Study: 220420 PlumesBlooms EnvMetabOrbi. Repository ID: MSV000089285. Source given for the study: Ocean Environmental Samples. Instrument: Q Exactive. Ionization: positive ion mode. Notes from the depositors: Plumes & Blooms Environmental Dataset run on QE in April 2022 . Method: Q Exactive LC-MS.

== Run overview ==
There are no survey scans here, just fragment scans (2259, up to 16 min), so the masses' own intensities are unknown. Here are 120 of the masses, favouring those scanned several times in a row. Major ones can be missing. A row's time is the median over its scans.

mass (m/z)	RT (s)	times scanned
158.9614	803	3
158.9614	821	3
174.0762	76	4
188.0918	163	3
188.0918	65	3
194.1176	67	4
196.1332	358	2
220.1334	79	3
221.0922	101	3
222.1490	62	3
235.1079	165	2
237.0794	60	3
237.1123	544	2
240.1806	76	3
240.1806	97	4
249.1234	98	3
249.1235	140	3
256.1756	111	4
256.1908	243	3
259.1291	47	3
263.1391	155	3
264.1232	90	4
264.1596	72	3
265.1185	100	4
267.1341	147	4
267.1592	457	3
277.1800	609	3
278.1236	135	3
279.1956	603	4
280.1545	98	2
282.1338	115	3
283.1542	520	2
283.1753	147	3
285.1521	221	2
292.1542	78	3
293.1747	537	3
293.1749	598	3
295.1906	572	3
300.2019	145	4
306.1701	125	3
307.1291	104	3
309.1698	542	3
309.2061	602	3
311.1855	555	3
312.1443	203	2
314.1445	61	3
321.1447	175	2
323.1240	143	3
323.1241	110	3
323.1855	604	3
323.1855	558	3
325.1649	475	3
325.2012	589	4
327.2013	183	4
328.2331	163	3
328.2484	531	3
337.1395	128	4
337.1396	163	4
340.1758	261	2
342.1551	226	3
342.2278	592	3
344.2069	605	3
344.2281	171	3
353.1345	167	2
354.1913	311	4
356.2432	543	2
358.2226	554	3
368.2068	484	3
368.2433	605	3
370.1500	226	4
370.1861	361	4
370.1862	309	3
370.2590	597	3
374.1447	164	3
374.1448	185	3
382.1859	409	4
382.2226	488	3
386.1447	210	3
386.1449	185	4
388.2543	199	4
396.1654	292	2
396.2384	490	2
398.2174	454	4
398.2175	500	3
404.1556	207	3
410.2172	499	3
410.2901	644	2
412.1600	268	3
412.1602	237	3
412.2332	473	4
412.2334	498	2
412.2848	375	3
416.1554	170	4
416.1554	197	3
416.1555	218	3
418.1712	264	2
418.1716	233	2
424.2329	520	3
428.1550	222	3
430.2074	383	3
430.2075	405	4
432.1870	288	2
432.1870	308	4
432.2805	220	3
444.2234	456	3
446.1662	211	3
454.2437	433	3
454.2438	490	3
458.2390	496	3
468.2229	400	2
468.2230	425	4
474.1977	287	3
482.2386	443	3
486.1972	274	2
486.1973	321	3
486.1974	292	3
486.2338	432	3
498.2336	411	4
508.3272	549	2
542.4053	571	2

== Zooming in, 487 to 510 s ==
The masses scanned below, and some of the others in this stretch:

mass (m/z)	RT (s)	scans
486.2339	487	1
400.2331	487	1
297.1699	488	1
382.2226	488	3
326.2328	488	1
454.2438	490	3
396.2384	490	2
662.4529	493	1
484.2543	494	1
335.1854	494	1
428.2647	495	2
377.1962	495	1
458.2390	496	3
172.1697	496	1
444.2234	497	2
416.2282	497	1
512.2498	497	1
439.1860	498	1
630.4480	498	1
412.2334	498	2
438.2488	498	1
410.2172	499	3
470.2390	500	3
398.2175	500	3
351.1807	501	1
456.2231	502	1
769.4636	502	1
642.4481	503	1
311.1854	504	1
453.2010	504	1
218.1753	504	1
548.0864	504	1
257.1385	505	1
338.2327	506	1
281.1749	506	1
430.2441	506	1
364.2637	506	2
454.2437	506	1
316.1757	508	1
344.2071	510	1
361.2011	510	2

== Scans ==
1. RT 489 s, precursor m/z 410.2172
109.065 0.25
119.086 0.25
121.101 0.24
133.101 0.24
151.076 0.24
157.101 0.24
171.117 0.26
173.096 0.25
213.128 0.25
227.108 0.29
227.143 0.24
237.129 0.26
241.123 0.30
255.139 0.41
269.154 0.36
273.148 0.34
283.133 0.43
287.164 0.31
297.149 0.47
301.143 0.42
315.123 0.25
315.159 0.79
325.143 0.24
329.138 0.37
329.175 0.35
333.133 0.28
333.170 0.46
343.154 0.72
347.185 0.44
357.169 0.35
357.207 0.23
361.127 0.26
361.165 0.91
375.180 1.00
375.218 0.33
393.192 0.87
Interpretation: C21H32NO7+; most likely C21H28O7 as [M+NH4]+. No structure assigned. Estimated probability 0.98.
Peaks:
- 393.192 C21H29O7+ loss of NH3
- 375.180 C21H27O6+ loss of H2O + NH3
- 361.165 C20H25O6+
- 357.169 C21H25O5+ loss of 2 H2O + NH3
- 347.185 C20H27O5+ loss of CH5NO2
- 343.154 C20H23O5+
- 333.170 C19H25O5+ loss of C2H7NO2
- 333.133 C18H21O6+
- 329.175 C20H25O4+
- 329.138 C19H21O5+
- 315.159 C19H23O4+
- 315.123 C18H19O5+
- 301.143 C18H21O4+
- 297.149 C19H21O3+
- 287.164 C18H23O3+
- 283.133 C18H19O3+
- 273.148 C17H21O3+
- 269.154 C18H21O2+
- 227.143 C16H19O+
- 213.128 C15H17O+
- 173.096 C12H13O+
- 171.117 C13H15+
- 157.101 C12H13+
- 151.076 C9H11O2+
- 133.101 C10H13+
- 121.101 C9H13+
- 119.086 C9H11+
- 109.065 C7H9O+

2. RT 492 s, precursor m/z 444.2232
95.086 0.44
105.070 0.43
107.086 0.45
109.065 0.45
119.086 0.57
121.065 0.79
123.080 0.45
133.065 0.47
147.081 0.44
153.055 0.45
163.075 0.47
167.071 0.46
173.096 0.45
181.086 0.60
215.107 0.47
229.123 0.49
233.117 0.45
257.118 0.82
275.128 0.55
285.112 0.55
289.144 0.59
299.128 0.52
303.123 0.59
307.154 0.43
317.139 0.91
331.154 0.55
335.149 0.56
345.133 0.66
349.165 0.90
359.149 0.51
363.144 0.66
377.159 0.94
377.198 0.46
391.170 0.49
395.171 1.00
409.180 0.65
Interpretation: C21H34NO9+; most likely C21H30O9 as [M+NH4]+. No structure assigned. Estimated probability 0.94.
Peaks:
- 395.171 C20H27O8+
- 377.159 C20H25O7+
- 363.144 C19H23O7+
- 359.149 C20H23O6+
- 349.165 C19H25O6+
- 345.133 C19H21O6+
- 335.149 C18H23O6+
- 331.154 C19H23O5+
- 317.139 C18H21O5+
- 307.154 C17H23O5+
- 299.128 C18H19O4+
- 233.117 C14H17O3+
- 229.123 C15H17O2+
- 215.107 C14H15O2+
- 181.086 C10H13O3+
- 173.096 C12H13O+
- 167.071 C9H11O3+
- 163.075 C10H11O2+
- 153.055 C8H9O3+
- 147.081 C10H11O+
- 133.065 C9H9O+
- 123.080 C8H11O+
- 121.065 C8H9O+
- 119.086 C9H11+
- 109.065 C7H9O+
- 107.086 C8H11+
- 105.070 C8H9+
- 95.086 C7H11+

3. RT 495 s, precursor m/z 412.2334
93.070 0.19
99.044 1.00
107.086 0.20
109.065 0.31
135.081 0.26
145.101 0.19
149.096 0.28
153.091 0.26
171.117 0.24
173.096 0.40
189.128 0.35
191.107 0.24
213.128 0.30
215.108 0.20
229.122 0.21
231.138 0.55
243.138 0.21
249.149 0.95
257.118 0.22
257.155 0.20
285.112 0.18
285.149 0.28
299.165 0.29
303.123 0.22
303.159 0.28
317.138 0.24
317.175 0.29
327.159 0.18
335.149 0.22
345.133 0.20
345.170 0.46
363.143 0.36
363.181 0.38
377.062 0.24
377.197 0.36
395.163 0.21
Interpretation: C21H34NO7+; most likely C21H30O7 as [M+NH4]+. No structure assigned. Estimated probability 0.96.
Peaks:
- 377.197 C21H29O6+ loss of H2O + NH3
- 363.181 C20H27O6+
- 345.170 C20H25O5+
- 335.149 C18H23O6+
- 327.159 C20H23O4+
- 317.175 C19H25O4+
- 317.138 C18H21O5+
- 303.159 C18H23O4+
- 299.165 C19H23O3+
- 285.149 C18H21O3+
- 249.149 C15H21O3+
- 231.138 C15H19O2+
- 215.108 C14H15O2+
- 213.128 C15H17O+
- 191.107 C12H15O2+
- 189.128 C13H17O+
- 173.096 C12H13O+
- 171.117 C13H15+
- 153.091 C9H13O2+
- 149.096 C10H13O+
- 145.101 C11H13+
- 135.081 C9H11O+
- 109.065 C7H9O+
- 107.086 C8H11+
- 99.044 C5H7O2+
- 93.070 C7H9+

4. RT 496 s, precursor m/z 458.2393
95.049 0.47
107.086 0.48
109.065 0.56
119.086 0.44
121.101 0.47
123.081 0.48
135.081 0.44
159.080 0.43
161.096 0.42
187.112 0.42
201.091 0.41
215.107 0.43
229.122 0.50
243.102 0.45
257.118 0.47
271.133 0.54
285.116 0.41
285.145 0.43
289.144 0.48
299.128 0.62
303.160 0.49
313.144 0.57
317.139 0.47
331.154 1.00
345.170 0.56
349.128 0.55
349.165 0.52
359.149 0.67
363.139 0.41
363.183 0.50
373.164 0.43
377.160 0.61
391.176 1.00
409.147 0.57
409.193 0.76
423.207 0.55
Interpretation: C22H36NO9+; most likely C22H32O9 as [M+NH4]+. No structure assigned. Estimated probability 0.95.
Peaks:
- 391.176 C21H27O7+
- 377.160 C20H25O7+
- 359.149 C20H23O6+
- 349.165 C19H25O6+
- 345.170 C20H25O5+
- 331.154 C19H23O5+
- 313.144 C19H21O4+
- 243.102 C15H15O3+
- 229.122 C15H17O2+
- 215.107 C14H15O2+
- 201.091 C13H13O2+
- 187.112 C13H15O+
- 161.096 C11H13O+
- 159.080 C11H11O+
- 135.081 C9H11O+
- 123.081 C8H11O+
- 121.101 C9H13+
- 119.086 C9H11+
- 109.065 C7H9O+
- 107.086 C8H11+
- 95.049 C6H7O+

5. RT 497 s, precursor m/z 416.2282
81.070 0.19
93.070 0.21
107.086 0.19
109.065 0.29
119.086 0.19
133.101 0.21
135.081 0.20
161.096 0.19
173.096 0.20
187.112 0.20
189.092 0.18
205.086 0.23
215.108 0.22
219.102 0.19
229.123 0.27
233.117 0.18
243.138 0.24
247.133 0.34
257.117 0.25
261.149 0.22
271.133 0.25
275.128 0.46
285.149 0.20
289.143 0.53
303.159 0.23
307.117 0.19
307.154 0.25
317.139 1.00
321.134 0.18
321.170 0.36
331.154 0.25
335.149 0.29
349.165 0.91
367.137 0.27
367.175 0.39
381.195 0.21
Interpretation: C20H34NO8+; most likely C20H30O8 as [M+NH4]+. No structure assigned. Estimated probability 0.97.
Peaks:
- 367.175 C19H27O7+
- 349.165 C19H25O6+
- 335.149 C18H23O6+
- 331.154 C19H23O5+
- 321.170 C18H25O5+
- 321.134 C17H21O6+
- 317.139 C18H21O5+
- 307.154 C17H23O5+
- 303.159 C18H23O4+
- 289.143 C17H21O4+
- 285.149 C18H21O3+
- 271.133 C17H19O3+
- 219.102 C13H15O3+
- 215.108 C14H15O2+
- 205.086 C12H13O3+
- 189.092 C12H13O2+
- 187.112 C13H15O+
- 173.096 C12H13O+
- 161.096 C11H13O+
- 135.081 C9H11O+
- 133.101 C10H13+
- 119.086 C9H11+
- 109.065 C7H9O+
- 107.086 C8H11+
- 93.070 C7H9+
- 81.070 C6H9+

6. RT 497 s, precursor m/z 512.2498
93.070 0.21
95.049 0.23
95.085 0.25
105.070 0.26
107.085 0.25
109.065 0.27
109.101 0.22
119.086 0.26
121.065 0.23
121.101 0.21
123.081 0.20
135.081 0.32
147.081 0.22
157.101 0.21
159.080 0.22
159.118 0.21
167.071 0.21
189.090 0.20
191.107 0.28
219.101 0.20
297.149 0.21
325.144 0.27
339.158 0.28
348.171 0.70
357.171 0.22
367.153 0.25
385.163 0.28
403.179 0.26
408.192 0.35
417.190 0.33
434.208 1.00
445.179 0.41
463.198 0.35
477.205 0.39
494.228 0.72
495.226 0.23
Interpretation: C25H38NO10+; most likely C25H34O10 as [M+NH4]+. No structure assigned. A better scan would help confirm this. Estimated probability 0.93.
Peaks:
- 417.190 C23H29O7+
- 219.101 C13H15O3+
- 191.107 C12H15O2+
- 189.090 C12H13O2+
- 167.071 C9H11O3+
- 159.118 C12H15+
- 159.080 C11H11O+
- 157.101 C12H13+
- 147.081 C10H11O+
- 135.081 C9H11O+
- 123.081 C8H11O+
- 121.101 C9H13+
- 121.065 C8H9O+
- 119.086 C9H11+
- 109.101 C8H13+
- 109.065 C7H9O+
- 107.085 C8H11+
- 105.070 C8H9+
- 95.085 C7H11+
- 95.049 C6H7O+
- 93.070 C7H9+

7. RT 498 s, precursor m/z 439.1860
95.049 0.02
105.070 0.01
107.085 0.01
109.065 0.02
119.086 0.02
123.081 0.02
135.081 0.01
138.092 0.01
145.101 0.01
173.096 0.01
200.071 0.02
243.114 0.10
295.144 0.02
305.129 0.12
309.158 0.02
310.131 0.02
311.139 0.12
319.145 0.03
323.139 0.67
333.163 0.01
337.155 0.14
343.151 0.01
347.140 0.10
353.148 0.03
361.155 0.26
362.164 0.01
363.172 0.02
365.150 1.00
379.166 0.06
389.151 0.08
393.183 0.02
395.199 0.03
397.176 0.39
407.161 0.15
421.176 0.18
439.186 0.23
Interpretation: C24H27N2O6+; most likely C24H26N2O6 as [M+H]+. No structure assigned. Estimated probability 0.88.
Peaks:
- 439.186 precursor
- 421.176 C24H25N2O5+ loss of H2O
- 407.161 C23H23N2O5+ loss of CH4O
- 397.176 C22H25N2O5+ loss of C2H2O
- 389.151 C23H21N2O4+
- 379.166 C22H23N2O4+ loss of C2H4O2
- 365.150 C21H21N2O4+ loss of C3H6O2
- 361.155 C22H21N2O3+ loss of C2H6O3
- 347.140 C21H19N2O3+ loss of C3H8O3
- 337.155 C20H21N2O3+
- 323.139 C19H19N2O3+
- 311.139 C18H19N2O3+
- 305.129 C19H17N2O2+
- 243.114 C14H15N2O2+

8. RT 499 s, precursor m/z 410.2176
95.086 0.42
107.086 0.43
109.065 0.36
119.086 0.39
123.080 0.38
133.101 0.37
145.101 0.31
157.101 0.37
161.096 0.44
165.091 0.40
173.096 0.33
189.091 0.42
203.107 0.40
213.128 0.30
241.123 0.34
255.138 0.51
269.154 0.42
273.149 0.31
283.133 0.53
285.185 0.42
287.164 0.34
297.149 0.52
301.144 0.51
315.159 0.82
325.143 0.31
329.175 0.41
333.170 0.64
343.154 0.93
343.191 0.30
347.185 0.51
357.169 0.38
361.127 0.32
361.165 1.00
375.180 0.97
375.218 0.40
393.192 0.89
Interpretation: C21H32NO7+; most likely C21H28O7 as [M+NH4]+. No structure assigned. Estimated probability 0.96.
Peaks:
- 393.192 C21H29O7+ loss of NH3
- 375.180 C21H27O6+ loss of H2O + NH3
- 361.165 C20H25O6+
- 347.185 C20H27O5+ loss of CH5NO2
- 343.154 C20H23O5+
- 333.170 C19H25O5+ loss of C2H7NO2
- 329.175 C20H25O4+
- 325.143 C20H21O4+
- 315.159 C19H23O4+
- 301.144 C18H21O4+
- 297.149 C19H21O3+
- 287.164 C18H23O3+
- 285.185 C19H25O2+
- 283.133 C18H19O3+
- 273.149 C17H21O3+
- 269.154 C18H21O2+
- 213.128 C15H17O+
- 203.107 C13H15O2+
- 189.091 C12H13O2+
- 173.096 C12H13O+
- 165.091 C10H13O2+
- 161.096 C11H13O+
- 157.101 C12H13+
- 145.101 C11H13+
- 133.101 C10H13+
- 123.080 C8H11O+
- 119.086 C9H11+
- 109.065 C7H9O+
- 107.086 C8H11+
- 95.086 C7H11+

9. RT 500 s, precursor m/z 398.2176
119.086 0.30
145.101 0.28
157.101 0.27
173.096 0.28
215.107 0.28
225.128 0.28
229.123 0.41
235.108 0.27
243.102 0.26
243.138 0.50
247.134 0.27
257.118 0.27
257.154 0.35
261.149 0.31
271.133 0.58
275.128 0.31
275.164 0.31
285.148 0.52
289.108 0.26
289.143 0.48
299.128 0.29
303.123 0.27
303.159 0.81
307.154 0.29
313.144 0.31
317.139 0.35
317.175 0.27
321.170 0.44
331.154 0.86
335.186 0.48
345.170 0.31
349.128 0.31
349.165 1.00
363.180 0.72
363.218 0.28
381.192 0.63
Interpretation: C20H32NO7+; most likely C20H28O7 as [M+NH4]+. No structure assigned. Estimated probability 0.98.
Peaks:
- 363.180 C20H27O6+ loss of H2O + NH3
- 349.165 C19H25O6+
- 345.170 C20H25O5+ loss of 2 H2O + NH3
- 335.186 C19H27O5+ loss of CH5NO2
- 331.154 C19H23O5+
- 321.170 C18H25O5+ loss of C2H7NO2
- 317.175 C19H25O4+
- 317.139 C18H21O5+
- 313.144 C19H21O4+
- 307.154 C17H23O5+ loss of C3H9NO2
- 303.159 C18H23O4+
- 303.123 C17H19O5+
- 299.128 C18H19O4+
- 289.143 C17H21O4+
- 285.148 C18H21O3+
- 275.164 C17H23O3+
- 271.133 C17H19O3+
- 261.149 C16H21O3+
- 257.154 C17H21O2+
- 247.134 C15H19O3+
- 215.107 C14H15O2+
- 173.096 C12H13O+
- 157.101 C12H13+
- 145.101 C11H13+
- 119.086 C9H11+

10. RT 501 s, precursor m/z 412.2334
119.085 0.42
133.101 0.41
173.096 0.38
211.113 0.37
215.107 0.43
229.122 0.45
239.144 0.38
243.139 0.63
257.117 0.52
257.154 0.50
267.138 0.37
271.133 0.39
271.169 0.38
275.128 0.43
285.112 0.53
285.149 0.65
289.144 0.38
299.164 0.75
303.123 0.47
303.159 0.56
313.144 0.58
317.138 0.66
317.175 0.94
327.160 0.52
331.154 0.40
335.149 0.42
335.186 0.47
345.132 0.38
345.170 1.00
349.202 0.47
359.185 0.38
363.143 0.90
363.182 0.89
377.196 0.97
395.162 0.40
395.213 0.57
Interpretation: C21H34NO7+; most likely C21H30O7 as [M+NH4]+. No structure assigned. Estimated probability 0.95.
Peaks:
- 377.196 C21H29O6+ loss of H2O + NH3
- 363.182 C20H27O6+
- 359.185 C21H27O5+ loss of 2 H2O + NH3
- 349.202 C20H29O5+ loss of CH5NO2
- 345.170 C20H25O5+
- 335.186 C19H27O5+ loss of C2H7NO2
- 335.149 C18H23O6+
- 331.154 C19H23O5+
- 327.160 C20H23O4+
- 317.175 C19H25O4+
- 317.138 C18H21O5+
- 313.144 C19H21O4+
- 303.159 C18H23O4+
- 299.164 C19H23O3+
- 285.149 C18H21O3+
- 271.169 C18H23O2+
- 267.138 C18H19O2+
- 215.107 C14H15O2+
- 211.113 C15H15O+
- 173.096 C12H13O+
- 133.101 C10H13+
- 119.085 C9H11+

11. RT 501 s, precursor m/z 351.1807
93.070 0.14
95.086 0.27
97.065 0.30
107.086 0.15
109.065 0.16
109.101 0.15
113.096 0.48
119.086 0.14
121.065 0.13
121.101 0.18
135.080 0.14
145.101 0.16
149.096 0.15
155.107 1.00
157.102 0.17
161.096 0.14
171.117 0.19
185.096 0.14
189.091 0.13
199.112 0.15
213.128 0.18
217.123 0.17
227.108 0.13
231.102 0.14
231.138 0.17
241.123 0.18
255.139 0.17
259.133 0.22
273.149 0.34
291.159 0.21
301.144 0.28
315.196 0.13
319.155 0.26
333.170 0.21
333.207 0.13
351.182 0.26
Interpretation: The ion is C19H27O6+. Estimated probability 0.99.
Peaks:
- 351.182 precursor
- 333.170 C19H25O5+ loss of H2O
- 319.155 C18H23O5+ loss of CH4O
- 301.144 C18H21O4+
- 291.159 C17H23O4+ loss of C2H4O2
- 273.149 C17H21O3+ loss of C2H6O3
- 259.133 C16H19O3+ loss of C3H8O3
- 255.139 C17H19O2+
- 241.123 C16H17O2+
- 231.138 C15H19O2+
- 231.102 C14H15O3+
- 217.123 C14H17O2+
- 213.128 C15H17O+
- 199.112 C14H15O+
- 189.091 C12H13O2+
- 185.096 C13H13O+
- 171.117 C13H15+
- 161.096 C11H13O+
- 157.102 C12H13+
- 155.107 C9H15O2+
- 149.096 C10H13O+
- 145.101 C11H13+
- 135.080 C9H11O+
- 121.101 C9H13+
- 121.065 C8H9O+
- 119.086 C9H11+
- 113.096 C7H13O+
- 109.101 C8H13+
- 109.065 C7H9O+
- 107.086 C8H11+
- 97.065 C6H9O+
- 95.086 C7H11+
- 93.070 C7H9+

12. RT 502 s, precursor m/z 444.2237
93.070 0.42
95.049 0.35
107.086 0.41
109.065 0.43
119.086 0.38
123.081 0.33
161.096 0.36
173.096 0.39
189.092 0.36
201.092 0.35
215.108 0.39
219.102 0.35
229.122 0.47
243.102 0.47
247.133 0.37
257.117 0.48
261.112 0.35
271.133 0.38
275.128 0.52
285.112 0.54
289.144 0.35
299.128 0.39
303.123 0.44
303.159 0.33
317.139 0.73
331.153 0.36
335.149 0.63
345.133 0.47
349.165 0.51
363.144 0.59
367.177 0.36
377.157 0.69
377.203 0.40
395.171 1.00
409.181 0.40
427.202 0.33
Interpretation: C21H34NO9+; most likely C21H30O9 as [M+NH4]+. No structure assigned. Estimated probability 0.94.
Peaks:
- 395.171 C20H27O8+
- 363.144 C19H23O7+
- 349.165 C19H25O6+
- 345.133 C19H21O6+
- 335.149 C18H23O6+
- 317.139 C18H21O5+
- 303.159 C18H23O4+
- 299.128 C18H19O4+
- 247.133 C15H19O3+
- 243.102 C15H15O3+
- 229.122 C15H17O2+
- 219.102 C13H15O3+
- 215.108 C14H15O2+
- 201.092 C13H13O2+
- 189.092 C12H13O2+
- 173.096 C12H13O+
- 161.096 C11H13O+
- 123.081 C8H11O+
- 119.086 C9H11+
- 109.065 C7H9O+
- 107.086 C8H11+
- 95.049 C6H7O+
- 93.070 C7H9+

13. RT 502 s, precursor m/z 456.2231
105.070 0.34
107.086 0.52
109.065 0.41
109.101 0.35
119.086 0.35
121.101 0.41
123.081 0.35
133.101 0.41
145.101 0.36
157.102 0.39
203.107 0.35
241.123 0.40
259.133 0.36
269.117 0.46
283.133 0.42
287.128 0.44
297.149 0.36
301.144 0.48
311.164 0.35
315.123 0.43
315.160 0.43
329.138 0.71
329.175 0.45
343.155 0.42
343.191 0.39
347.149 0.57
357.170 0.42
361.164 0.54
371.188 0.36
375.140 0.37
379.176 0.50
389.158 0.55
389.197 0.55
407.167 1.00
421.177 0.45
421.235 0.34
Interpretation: C22H34NO9+; most likely C22H30O9 as [M+NH4]+. No structure assigned. Estimated probability 0.94.
Peaks:
- 379.176 C20H27O7+ loss of C2H7NO2
- 361.164 C20H25O6+
- 357.170 C21H25O5+
- 347.149 C19H23O6+
- 343.191 C21H27O4+
- 343.155 C20H23O5+
- 329.175 C20H25O4+
- 329.138 C19H21O5+
- 315.160 C19H23O4+
- 311.164 C20H23O3+
- 297.149 C19H21O3+
- 259.133 C16H19O3+
- 241.123 C16H17O2+
- 203.107 C13H15O2+
- 157.102 C12H13+
- 145.101 C11H13+
- 133.101 C10H13+
- 123.081 C8H11O+
- 121.101 C9H13+
- 119.086 C9H11+
- 109.101 C8H13+
- 109.065 C7H9O+
- 107.086 C8H11+
- 105.070 C8H9+

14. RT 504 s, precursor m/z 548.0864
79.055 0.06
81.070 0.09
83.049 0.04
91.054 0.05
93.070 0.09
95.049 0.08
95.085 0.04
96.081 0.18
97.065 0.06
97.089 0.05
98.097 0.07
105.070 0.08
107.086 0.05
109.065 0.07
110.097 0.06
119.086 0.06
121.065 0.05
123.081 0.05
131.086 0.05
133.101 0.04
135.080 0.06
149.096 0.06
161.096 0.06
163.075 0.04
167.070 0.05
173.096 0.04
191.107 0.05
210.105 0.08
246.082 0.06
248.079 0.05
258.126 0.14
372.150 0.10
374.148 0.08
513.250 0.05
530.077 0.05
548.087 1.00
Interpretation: Precursor loses H2O to 530.077. By mass alone: 167.070 C9H11O3+, 161.096 C11H13O+, 149.096 C10H13O+, 135.080 C9H11O+, 133.101 C10H13+, 131.086 C10H11+, 123.081 C8H11O+, 121.065 C8H9O+, 119.086 C9H11+, 110.097 C7H12N+, 109.065 C7H9O+, 107.086 C8H11+, 105.070 C8H9+, 98.097 C6H12N+, 97.065 C6H9O+, 96.081 C6H10N+, 95.085 C7H11+, 95.049 C6H7O+, 93.070 C7H9+, 91.054 C7H7+, 83.049 C5H7O+, 81.070 C6H9+, 79.055 C6H7+.

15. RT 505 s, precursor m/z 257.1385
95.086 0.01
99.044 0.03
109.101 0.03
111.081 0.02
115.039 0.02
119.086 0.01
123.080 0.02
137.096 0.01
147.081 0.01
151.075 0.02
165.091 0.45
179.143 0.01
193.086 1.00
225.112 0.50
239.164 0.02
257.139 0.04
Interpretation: C13H21O5+; most likely C13H20O5 as [M+H]+. No structure assigned. Estimated probability 0.94.
Peaks:
- 257.139 precursor
- 225.112 C12H17O4+ loss of CH4O
- 193.086 C11H13O3+
- 165.091 C10H13O2+ loss of C3H8O3

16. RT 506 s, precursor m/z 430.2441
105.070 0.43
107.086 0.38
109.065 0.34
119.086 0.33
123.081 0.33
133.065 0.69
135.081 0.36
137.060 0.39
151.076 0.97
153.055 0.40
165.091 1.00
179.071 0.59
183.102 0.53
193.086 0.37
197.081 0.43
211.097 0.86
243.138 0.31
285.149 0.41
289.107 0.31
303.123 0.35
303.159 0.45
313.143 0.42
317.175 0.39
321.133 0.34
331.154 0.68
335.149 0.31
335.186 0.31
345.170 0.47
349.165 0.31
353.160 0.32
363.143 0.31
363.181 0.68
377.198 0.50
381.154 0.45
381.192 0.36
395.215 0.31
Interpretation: C21H36NO8+; most likely C21H32O8 as [M+NH4]+. No structure assigned. Estimated probability 0.97.
Peaks:
- 363.181 C20H27O6+
- 353.160 C18H25O7+
- 349.165 C19H25O6+
- 345.170 C20H25O5+
- 335.186 C19H27O5+
- 335.149 C18H23O6+
- 331.154 C19H23O5+
- 317.175 C19H25O4+
- 313.143 C19H21O4+
- 303.159 C18H23O4+
- 285.149 C18H21O3+
- 211.097 C11H15O4+
- 197.081 C10H13O4+
- 193.086 C11H13O3+
- 183.102 C10H15O3+
- 179.071 C10H11O3+
- 165.091 C10H13O2+
- 153.055 C8H9O3+
- 151.076 C9H11O2+
- 137.060 C8H9O2+
- 135.081 C9H11O+
- 133.065 C9H9O+
- 123.081 C8H11O+
- 119.086 C9H11+
- 109.065 C7H9O+
- 107.086 C8H11+
- 105.070 C8H9+

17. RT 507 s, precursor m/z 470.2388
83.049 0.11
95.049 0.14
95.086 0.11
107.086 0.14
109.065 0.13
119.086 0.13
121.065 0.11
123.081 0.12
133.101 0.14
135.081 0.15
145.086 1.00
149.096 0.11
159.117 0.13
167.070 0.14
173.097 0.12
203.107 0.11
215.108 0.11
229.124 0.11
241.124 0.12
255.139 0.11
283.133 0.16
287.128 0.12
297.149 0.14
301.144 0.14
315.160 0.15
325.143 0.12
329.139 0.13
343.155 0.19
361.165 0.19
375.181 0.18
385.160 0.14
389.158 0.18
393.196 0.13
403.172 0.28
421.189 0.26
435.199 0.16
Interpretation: C23H36NO9+; most likely C23H32O9 as [M+NH4]+. No structure assigned. Estimated probability 0.96.
Peaks:
- 375.181 C21H27O6+
- 361.165 C20H25O6+
- 343.155 C20H23O5+
- 325.143 C20H21O4+
- 215.108 C14H15O2+
- 203.107 C13H15O2+
- 173.097 C12H13O+
- 167.070 C9H11O3+
- 159.117 C12H15+
- 149.096 C10H13O+
- 145.086 C7H13O3+
- 135.081 C9H11O+
- 133.101 C10H13+
- 123.081 C8H11O+
- 121.065 C8H9O+
- 119.086 C9H11+
- 109.065 C7H9O+
- 107.086 C8H11+
- 95.086 C7H11+
- 95.049 C6H7O+
- 83.049 C5H7O+

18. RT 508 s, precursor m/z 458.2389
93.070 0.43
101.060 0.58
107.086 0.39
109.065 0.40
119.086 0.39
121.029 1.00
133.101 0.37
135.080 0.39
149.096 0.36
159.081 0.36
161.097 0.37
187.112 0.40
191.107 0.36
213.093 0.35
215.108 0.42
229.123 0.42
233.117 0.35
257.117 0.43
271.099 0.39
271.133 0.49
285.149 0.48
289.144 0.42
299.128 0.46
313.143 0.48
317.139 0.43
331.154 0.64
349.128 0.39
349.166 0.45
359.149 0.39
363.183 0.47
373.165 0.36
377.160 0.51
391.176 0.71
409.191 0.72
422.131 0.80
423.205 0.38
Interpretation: Tentative composition C22H36NO9+. Estimated probability 0.56.
Peaks:
- 391.176 C21H27O7+
- 377.160 C20H25O7+
- 373.165 C21H25O6+
- 359.149 C20H23O6+
- 349.166 C19H25O6+
- 331.154 C19H23O5+
- 313.143 C19H21O4+
- 233.117 C14H17O3+
- 229.123 C15H17O2+
- 215.108 C14H15O2+
- 191.107 C12H15O2+
- 187.112 C13H15O+
- 161.097 C11H13O+
- 159.081 C11H11O+
- 149.096 C10H13O+
- 135.080 C9H11O+
- 133.101 C10H13+
- 121.029 C7H5O2+
- 119.086 C9H11+
- 109.065 C7H9O+
- 107.086 C8H11+
- 101.060 C5H9O2+
- 93.070 C7H9+

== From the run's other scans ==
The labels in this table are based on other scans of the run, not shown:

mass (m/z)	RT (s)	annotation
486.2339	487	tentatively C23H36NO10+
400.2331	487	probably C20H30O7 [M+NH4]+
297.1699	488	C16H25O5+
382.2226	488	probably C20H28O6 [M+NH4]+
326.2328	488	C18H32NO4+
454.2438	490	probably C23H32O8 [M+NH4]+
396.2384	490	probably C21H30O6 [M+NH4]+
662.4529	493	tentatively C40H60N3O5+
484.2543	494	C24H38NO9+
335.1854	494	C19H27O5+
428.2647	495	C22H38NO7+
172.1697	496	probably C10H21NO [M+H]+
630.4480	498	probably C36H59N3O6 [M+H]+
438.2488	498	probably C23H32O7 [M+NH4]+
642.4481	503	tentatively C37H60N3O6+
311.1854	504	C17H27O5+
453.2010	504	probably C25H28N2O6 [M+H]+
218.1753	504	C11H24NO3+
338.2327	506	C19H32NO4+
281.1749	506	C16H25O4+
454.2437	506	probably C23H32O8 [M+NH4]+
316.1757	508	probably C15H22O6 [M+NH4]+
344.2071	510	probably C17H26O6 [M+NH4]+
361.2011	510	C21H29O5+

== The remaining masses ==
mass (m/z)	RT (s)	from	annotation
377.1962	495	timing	probably [M+H-H2O]+ of the molecule that gives 412.2334 (C21H30O7)
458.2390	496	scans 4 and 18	probably C22H32O9 [M+NH4]+
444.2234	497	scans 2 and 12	probably C21H30O9 [M+NH4]+
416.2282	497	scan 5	probably C20H30O8 [M+NH4]+
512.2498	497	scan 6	probably C25H34O10 [M+NH4]+
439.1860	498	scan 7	probably C24H26N2O6 [M+H]+
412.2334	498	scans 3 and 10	probably C21H30O7 [M+NH4]+
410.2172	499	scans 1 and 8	probably C21H28O7 [M+NH4]+
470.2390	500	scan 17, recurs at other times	probably C23H32O9 [M+NH4]+ (perhaps background, or a peak's tail)
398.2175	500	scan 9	probably C20H28O7 [M+NH4]+
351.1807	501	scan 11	C19H27O6+
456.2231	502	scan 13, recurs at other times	probably C22H30O9 [M+NH4]+ (perhaps background, or a peak's tail)
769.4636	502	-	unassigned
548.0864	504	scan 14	unassigned
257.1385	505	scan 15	probably C13H20O5 [M+H]+
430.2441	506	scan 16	probably C21H32O8 [M+NH4]+
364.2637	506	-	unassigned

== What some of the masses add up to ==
- At 498 s, 2 masses probably come from one molecule, C21H30O7: 412.2334 [M+NH4]+ and 377.1962 [M+H-H2O]+.